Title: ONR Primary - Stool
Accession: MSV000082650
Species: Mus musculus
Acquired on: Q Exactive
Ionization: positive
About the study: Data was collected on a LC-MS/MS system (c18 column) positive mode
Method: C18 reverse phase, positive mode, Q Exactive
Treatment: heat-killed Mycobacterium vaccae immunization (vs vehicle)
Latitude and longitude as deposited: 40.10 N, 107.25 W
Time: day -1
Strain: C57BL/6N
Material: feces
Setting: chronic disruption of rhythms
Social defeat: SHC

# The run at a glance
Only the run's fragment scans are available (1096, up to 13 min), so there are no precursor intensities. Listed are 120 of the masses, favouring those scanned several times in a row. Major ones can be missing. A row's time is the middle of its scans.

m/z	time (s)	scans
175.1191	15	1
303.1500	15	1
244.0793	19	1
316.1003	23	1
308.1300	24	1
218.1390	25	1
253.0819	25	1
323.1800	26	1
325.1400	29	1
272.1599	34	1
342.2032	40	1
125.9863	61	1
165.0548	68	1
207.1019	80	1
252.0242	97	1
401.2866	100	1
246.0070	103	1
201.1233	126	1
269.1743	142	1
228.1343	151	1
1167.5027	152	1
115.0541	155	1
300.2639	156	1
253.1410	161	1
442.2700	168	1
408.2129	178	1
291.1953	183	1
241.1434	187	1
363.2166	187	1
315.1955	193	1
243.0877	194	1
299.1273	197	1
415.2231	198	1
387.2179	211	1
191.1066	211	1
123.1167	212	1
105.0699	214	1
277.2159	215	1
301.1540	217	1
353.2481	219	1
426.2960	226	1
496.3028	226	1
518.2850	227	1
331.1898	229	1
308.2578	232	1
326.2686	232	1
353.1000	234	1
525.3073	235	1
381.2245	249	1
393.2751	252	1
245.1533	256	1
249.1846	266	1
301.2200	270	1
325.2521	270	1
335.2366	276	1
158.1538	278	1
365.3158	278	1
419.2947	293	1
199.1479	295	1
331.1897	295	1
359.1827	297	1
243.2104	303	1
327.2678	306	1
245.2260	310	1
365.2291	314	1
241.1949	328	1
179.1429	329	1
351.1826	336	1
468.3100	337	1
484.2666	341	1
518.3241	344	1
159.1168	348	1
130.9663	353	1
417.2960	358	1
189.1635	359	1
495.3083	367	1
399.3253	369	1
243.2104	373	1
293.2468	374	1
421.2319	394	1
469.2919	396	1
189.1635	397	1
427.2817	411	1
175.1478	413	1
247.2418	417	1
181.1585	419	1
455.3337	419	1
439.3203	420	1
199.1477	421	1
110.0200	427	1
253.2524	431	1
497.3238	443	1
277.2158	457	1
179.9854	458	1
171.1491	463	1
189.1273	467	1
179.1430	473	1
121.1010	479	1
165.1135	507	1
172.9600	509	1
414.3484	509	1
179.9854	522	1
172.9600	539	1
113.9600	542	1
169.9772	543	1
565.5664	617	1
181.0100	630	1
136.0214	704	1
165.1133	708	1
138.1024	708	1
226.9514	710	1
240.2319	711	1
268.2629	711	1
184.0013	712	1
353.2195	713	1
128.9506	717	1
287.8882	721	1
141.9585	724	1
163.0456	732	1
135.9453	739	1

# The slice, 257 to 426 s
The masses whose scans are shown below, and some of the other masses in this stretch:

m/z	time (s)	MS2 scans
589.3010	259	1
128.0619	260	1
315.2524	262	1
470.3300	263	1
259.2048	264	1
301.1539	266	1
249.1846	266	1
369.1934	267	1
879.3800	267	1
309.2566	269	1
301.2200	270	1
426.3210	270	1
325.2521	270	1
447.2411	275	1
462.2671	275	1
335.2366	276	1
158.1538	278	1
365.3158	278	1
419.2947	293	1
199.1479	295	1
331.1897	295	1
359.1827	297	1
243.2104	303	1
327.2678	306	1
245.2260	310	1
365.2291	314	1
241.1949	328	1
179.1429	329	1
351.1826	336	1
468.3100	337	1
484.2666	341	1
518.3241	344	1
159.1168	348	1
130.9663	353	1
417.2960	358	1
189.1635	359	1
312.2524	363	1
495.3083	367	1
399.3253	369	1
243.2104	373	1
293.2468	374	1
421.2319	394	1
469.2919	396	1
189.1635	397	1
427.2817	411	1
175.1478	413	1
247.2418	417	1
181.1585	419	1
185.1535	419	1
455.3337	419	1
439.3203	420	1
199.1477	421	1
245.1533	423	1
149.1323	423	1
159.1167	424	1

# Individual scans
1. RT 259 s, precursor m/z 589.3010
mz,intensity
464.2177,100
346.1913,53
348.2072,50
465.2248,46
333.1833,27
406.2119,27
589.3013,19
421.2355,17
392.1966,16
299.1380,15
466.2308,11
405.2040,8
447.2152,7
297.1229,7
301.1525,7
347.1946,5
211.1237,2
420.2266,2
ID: C33H41N4O6+; most likely C33H40N4O6 as [M+H]+. No structure assigned. Likely class: Tetrapyrroles and derivatives.
Fragment ions: 297.1229 C17H17N2O3+; 299.1380 C17H19N2O3+; 333.1833 C21H23N3O+•; 346.1913 C22H24N3O+; 348.2072 C22H26N3O+; 392.1966 C23H26N3O3+; 406.2119 C24H28N3O3+; 421.2355 C25H31N3O3+•; 464.2177 C26H30N3O5+; 465.2248 C26H31N3O5+•; 589.3013 precursor
Candidates for C33H40N4O6 [M+H]+, with the chance of each: CC=C1C(=CC2=NC(=Cc3[nH]c(CC4NC(=O)C(CC)=C4C)c(C)c3CCC(=O)O)C(CCC(=O)O)=C2C)NC(=O)C1C (in silico), p=0.10; other, p=0.90

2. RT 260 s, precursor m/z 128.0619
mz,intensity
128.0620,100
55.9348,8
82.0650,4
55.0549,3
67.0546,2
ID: Reads as inorganic or metal-containing ion. A better scan would help confirm this.

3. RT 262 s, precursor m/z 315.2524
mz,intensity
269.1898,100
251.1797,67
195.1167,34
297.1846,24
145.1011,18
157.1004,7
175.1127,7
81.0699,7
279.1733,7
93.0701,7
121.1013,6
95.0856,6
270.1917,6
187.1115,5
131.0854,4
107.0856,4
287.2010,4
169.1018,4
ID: Composition C18H35O4+; not identified further. This ion alone may not settle the call. Some main peaks are unassigned, so the spectrum may be mixed.

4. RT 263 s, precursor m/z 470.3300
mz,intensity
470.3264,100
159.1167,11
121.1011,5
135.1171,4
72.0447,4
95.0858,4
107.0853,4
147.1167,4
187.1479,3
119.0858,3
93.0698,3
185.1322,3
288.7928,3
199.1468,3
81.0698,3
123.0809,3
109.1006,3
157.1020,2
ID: Low-mass fragments fit 159.1167 C12H15+, 147.1167 C11H15+, 135.1171 C10H15+, 123.0809 C8H11O+, 121.1011 C9H13+, 119.0858 C9H11+, 109.1006 C8H13+, 107.0853 C8H11+, 95.0858 C7H11+, 93.0698 C7H9+, 81.0698 C6H9+, 72.0447 C3H6NO+. Tentative formulas, best first: C22H48NO9+, score 0.11.

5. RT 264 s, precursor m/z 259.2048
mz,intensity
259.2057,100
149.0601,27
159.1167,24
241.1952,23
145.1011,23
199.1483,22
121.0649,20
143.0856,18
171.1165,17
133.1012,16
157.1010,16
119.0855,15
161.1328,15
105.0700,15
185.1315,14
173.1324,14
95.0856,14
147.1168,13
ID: Composition C18H27O+; not identified further.
Fragment ions: 95.0856 C7H11+; 105.0700 C8H9+; 119.0855 C9H11+; 121.0649 C8H9O+; 133.1012 C10H13+; 143.0856 C11H11+; 145.1011 C11H13+; 147.1168 C11H15+; 157.1010 C12H13+; 159.1167 C12H15+; 161.1328 C12H17+ (loss of C6H10O); 171.1165 C13H15+ (loss of C5H12O); 173.1324 C13H17+ (loss of C5H10O); 185.1315 C14H17+ (loss of C4H10O); 199.1483 C15H19+ (loss of C3H8O); 241.1952 C18H25+ (loss of H2O); 259.2057 precursor

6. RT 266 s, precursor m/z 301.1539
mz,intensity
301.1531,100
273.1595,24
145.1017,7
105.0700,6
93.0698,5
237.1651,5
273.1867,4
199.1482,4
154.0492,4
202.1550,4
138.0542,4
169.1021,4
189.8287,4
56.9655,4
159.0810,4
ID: Best ion formula, uncertain: C17H21N2O3+.
Fragment ions: 93.0698 C7H9+; 105.0700 C8H9+; 138.0542 C7H8NO2+; 145.1017 C11H13+; 154.0492 C7H8NO3+; 159.0810 C11H11O+; 169.1021 C13H13+; 199.1482 C15H19+; 273.1595 C16H21N2O2+ (loss of CO); 301.1531 precursor

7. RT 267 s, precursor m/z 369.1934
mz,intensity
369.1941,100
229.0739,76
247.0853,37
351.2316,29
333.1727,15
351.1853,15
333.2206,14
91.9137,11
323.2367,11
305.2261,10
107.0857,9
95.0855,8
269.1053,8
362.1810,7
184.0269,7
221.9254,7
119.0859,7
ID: Losses from the precursor: 2 H2O to 333.1727. Low-mass fragments fit 119.0859 C9H11+, 107.0857 C8H11+, 95.0855 C7H11+.

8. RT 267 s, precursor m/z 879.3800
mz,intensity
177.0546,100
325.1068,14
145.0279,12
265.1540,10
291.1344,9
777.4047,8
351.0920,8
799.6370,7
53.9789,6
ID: C48H55N4O12+; most likely C48H54N4O12 as [M+H]+. No structure assigned. A better scan would help confirm this.
Fragment ions: 145.0279 C9H5O2+; 177.0546 C10H9O3+; 265.1540 C14H21N2O3+; 291.1344 C15H19N2O4+; 325.1068 C19H17O5+

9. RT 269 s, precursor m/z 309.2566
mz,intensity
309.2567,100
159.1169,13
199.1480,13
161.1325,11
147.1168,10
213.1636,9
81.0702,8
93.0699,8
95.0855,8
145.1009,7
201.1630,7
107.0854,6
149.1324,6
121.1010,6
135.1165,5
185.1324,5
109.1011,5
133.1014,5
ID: Low-mass fragments fit 161.1325 C12H17+, 159.1169 C12H15+, 149.1324 C11H17+, 147.1168 C11H15+, 145.1009 C11H13+, 135.1165 C10H15+, 133.1014 C10H13+, 121.1010 C9H13+, 109.1011 C8H13+, 107.0854 C8H11+, 95.0855 C7H11+, 93.0699 C7H9+, 81.0702 C6H9+.

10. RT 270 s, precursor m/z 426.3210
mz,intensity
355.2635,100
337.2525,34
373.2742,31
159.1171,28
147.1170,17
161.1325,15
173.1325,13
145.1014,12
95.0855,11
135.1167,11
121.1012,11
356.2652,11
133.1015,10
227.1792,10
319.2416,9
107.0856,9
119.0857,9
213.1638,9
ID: [M+NH4]+ of C24H40O5, probably Muricholic acid, CC(CCC(=O)O)C1CCC2C3C(O)C(O)C4CC(O)CCC4(C)C3CCC12C. Likely class: Steroids and steroid derivatives.
Fragment ions: 95.0855 C7H11+; 107.0856 C8H11+; 119.0857 C9H11+; 121.1012 C9H13+; 133.1015 C10H13+; 135.1167 C10H15+; 145.1014 C11H13+; 147.1170 C11H15+; 159.1171 C12H15+; 161.1325 C12H17+; 173.1325 C13H17+; 213.1638 C16H21+; 227.1792 C17H23+; 337.2525 C24H33O+; 355.2635 C24H35O2+; 373.2742 C24H37O3+ (loss of 2 H2O + NH3)
Candidates for C24H40O5 [M+NH4]+, with the chance of each: Muricholic acid, CC(CCC(=O)O)C1CCC2C3C(O)C(O)C4CC(O)CCC4(C)C3CCC12C, p=0.73; CC(CCC(=O)O)C1CCC2C3C(O)CC4CC(O)CCC4(C)C3C(O)CC12C, p=0.05; other, p=0.22

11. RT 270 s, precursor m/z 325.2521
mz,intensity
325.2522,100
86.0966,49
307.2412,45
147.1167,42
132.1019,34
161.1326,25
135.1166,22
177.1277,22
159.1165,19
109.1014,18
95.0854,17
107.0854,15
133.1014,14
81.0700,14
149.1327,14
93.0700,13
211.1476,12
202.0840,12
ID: Losses from the precursor: H2O to 307.2412. Low-mass fragments fit 161.1326 C12H17+, 159.1165 C12H15+, 149.1327 C11H17+, 147.1167 C11H15+, 135.1166 C10H15+, 133.1014 C10H13+, 109.1014 C8H13+, 107.0854 C8H11+, 95.0854 C7H11+, 93.0700 C7H9+, 86.0966 C5H12N+, 81.0700 C6H9+. Often a marker: 86.0966 (leucine or isoleucine immonium); isomers are possible.

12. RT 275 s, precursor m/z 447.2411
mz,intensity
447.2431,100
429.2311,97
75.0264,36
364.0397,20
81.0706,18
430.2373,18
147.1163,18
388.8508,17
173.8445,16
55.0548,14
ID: Losses from the precursor: H2O to 429.2311. Low-mass fragments fit 147.1163 C11H15+, 81.0706 C6H9+, 55.0548 C4H7+. Tentative formulas, best first: C22H39O7S+, score 0.09.

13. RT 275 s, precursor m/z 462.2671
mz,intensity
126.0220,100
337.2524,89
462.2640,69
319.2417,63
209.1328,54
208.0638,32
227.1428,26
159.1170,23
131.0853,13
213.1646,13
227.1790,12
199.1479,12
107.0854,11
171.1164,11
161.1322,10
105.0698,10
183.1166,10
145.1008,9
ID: Tentative formulas, best first: C26H40NO4S+, score 0.89. If right, neutral C26H39NO4S, [M+H]+. Assuming C26H40NO4S+: assigned ions: 337.2524 C24H33O+, 319.2417 C24H31+, 227.1790 C17H23+, 227.1428 C16H19O+, 213.1646 C16H21+, 209.1328 C16H17+, 208.0638 C7H14NO4S+, 199.1479 C15H19+, 183.1166 C14H15+, 171.1164 C13H15+, 161.1322 C12H17+, 159.1170 C12H15+, 145.1008 C11H13+, 131.0853 C10H11+, 126.0220 C2H8NO3S+, 107.0854 C8H11+, 105.0698 C8H9+.

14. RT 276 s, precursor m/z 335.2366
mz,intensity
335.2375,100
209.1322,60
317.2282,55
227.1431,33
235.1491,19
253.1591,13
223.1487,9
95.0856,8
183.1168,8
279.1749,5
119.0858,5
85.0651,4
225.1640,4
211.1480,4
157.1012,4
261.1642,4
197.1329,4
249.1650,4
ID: Best ion formula, uncertain: C24H31O+.
Fragment ions: 85.0651 C5H9O+; 95.0856 C7H11+; 119.0858 C9H11+; 157.1012 C12H13+; 183.1168 C14H15+; 197.1329 C15H17+; 209.1322 C16H17+; 211.1480 C16H19+; 223.1487 C17H19+; 225.1640 C17H21+; 227.1431 C16H19O+; 235.1491 C18H19+; 253.1591 C18H21O+ (loss of C6H10); 261.1642 C20H21+ (loss of C4H10O); 279.1749 C20H23O+ (loss of C4H8); 335.2375 precursor

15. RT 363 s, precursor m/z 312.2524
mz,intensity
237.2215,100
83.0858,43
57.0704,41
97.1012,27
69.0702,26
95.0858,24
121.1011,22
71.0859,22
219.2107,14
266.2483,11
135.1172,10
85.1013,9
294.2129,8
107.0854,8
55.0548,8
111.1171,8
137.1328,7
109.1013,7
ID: Composition C18H34NO3+; not identified further.
Fragment ions: 55.0548 C4H7+; 57.0704 C4H9+; 69.0702 C5H9+; 71.0859 C5H11+; 83.0858 C6H11+; 85.1013 C6H13+; 95.0858 C7H11+; 97.1012 C7H13+; 107.0854 C8H11+; 109.1013 C8H13+; 111.1171 C8H15+; 121.1011 C9H13+; 135.1172 C10H15+; 137.1328 C10H17+; 219.2107 C16H27+ (loss of C2H7NO3); 237.2215 C16H29O+ (loss of C2H5NO2); 266.2483 C17H32NO+ (loss of CH2O2)

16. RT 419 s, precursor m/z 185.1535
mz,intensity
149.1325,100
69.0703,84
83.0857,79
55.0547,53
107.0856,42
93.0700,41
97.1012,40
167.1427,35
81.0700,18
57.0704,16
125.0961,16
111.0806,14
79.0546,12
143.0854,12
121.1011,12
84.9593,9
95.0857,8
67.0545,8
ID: [M+H]+ of C11H20O2; probably delta-Undecalactone, CCCCCCC1CCCC(=O)O1 or a near isomer.
Fragment ions: 55.0547 C4H7+; 57.0704 C4H9+; 67.0545 C5H7+; 69.0703 C5H9+; 79.0546 C6H7+; 81.0700 C6H9+; 83.0857 C6H11+; 93.0700 C7H9+; 95.0857 C7H11+ (loss of C4H10O2); 97.1012 C7H13+ (loss of C4H8O2); 107.0856 C8H11+; 111.0806 C7H11O+ (loss of C4H10O); 121.1011 C9H13+; 125.0961 C8H13O+ (loss of C3H8O); 149.1325 C11H17+ (loss of 2 H2O); 167.1427 C11H19O+ (loss of H2O)
Candidates, with the chance of each: delta-Undecalactone, CCCCCCC1CCCC(=O)O1 as [M+H]+, p=0.31; 11-hydroxyundecanoic acid, O=C(O)CCCCCCCCCCO as [M+H-H2O]+, p=0.06; CCCCCCC1(C)CCC(=O)O1 as [M+H]+, p=0.04; other, p=0.59

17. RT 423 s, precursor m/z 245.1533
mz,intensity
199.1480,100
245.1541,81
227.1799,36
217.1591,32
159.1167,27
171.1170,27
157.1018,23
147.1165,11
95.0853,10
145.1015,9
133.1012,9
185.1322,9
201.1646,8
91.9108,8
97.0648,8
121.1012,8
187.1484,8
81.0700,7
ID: Composition C16H21O2+; not identified further.
Fragment ions: 81.0700 C6H9+; 95.0853 C7H11+; 97.0648 C6H9O+; 121.1012 C9H13+; 133.1012 C10H13+; 145.1015 C11H13+; 147.1165 C11H15+ (loss of C5H6O2); 157.1018 C12H13+ (loss of C4H8O2); 159.1167 C12H15+ (loss of C4H6O2); 171.1170 C13H15+ (loss of C3H6O2); 185.1322 C14H17+ (loss of C2H4O2); 187.1484 C14H19+ (loss of C2H2O2); 199.1480 C15H19+ (loss of CH2O2); 201.1646 C15H21+ (loss of CO2); 217.1591 C15H21O+ (loss of CO); 245.1541 precursor

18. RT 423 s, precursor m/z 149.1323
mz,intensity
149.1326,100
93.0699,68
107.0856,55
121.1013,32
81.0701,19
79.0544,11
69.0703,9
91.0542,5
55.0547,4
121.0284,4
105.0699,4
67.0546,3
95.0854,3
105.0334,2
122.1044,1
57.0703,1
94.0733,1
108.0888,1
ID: Elutes with scan 16, and together they fit one molecule, C11H20O2, as [M+H]+ there and [M+H-2H2O]+ here. The ion is then C11H17+.
Fragment ions: 55.0547 C4H7+ (loss of C7H10); 67.0546 C5H7+ (loss of C6H10); 69.0703 C5H9+ (loss of C6H8); 79.0544 C6H7+ (loss of C5H10); 81.0701 C6H9+ (loss of C5H8); 91.0542 C7H7+ (loss of C4H10); 93.0699 C7H9+ (loss of C4H8); 95.0854 C7H11+ (loss of C4H6); 105.0699 C8H9+ (loss of C3H8); 107.0856 C8H11+ (loss of C3H6); 121.1013 C9H13+ (loss of C2H4); 149.1326 precursor

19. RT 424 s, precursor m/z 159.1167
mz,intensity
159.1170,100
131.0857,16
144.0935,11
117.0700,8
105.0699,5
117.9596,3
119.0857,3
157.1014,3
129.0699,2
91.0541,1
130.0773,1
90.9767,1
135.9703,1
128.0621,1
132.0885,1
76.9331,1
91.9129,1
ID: Composition C12H15+; not identified further.
Fragment ions: 91.0541 C7H7+ (loss of C5H8); 105.0699 C8H9+ (loss of C4H6); 117.0700 C9H9+ (loss of C3H6); 119.0857 C9H11+ (loss of C3H4); 129.0699 C10H9+ (loss of C2H6); 131.0857 C10H11+ (loss of C2H4); 144.0935 C11H12+•; 159.1170 precursor

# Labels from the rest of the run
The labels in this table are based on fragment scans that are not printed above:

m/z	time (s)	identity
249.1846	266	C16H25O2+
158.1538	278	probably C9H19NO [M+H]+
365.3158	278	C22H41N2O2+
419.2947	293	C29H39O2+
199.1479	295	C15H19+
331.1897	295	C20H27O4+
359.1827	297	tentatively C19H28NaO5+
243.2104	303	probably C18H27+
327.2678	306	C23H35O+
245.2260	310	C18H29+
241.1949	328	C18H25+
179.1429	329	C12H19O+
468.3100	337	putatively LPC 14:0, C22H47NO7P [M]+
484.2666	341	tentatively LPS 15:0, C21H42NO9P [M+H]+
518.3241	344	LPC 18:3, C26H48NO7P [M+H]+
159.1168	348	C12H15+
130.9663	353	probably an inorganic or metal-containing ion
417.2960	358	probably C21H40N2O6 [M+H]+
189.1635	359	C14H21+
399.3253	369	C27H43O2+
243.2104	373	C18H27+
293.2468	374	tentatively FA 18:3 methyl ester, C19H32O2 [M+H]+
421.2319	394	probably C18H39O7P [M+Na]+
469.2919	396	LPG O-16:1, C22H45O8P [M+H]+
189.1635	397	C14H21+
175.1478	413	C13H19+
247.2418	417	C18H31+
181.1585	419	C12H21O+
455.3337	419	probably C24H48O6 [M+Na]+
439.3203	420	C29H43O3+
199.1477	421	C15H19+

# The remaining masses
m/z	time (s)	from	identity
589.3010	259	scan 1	probably C33H40N4O6 [M+H]+
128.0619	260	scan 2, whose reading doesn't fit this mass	no label
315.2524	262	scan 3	probably C18H35O4+ (the spectrum may be mixed)
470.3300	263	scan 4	no label
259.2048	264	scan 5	C18H27O+
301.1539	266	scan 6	tentatively C17H21N2O3+
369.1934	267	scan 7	no label
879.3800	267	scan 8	probably C48H54N4O12 [M+H]+
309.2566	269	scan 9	no label
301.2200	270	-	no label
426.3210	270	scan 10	likely Muricholic acid, C24H40O5 [M+NH4]+
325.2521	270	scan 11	no label
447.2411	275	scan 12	no label
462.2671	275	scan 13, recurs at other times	no label (perhaps background, or a peak's tail)
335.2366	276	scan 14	tentatively C24H31O+
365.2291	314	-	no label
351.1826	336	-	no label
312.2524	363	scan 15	C18H34NO3+
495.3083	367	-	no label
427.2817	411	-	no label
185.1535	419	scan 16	likely delta-Undecalactone or an isomer, C11H20O2 [M+H]+
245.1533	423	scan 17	C16H21O2+
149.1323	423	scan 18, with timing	probably [M+H-2H2O]+ of the molecule that gives 185.1535 (likely delta-Undecalactone or an isomer)
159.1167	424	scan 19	C12H15+

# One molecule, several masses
- At 419 s, 2 masses probably come from one molecule, likely delta-Undecalactone or an isomer (C11H20O2): 185.1535 [M+H]+ and 149.1323 [M+H-2H2O]+.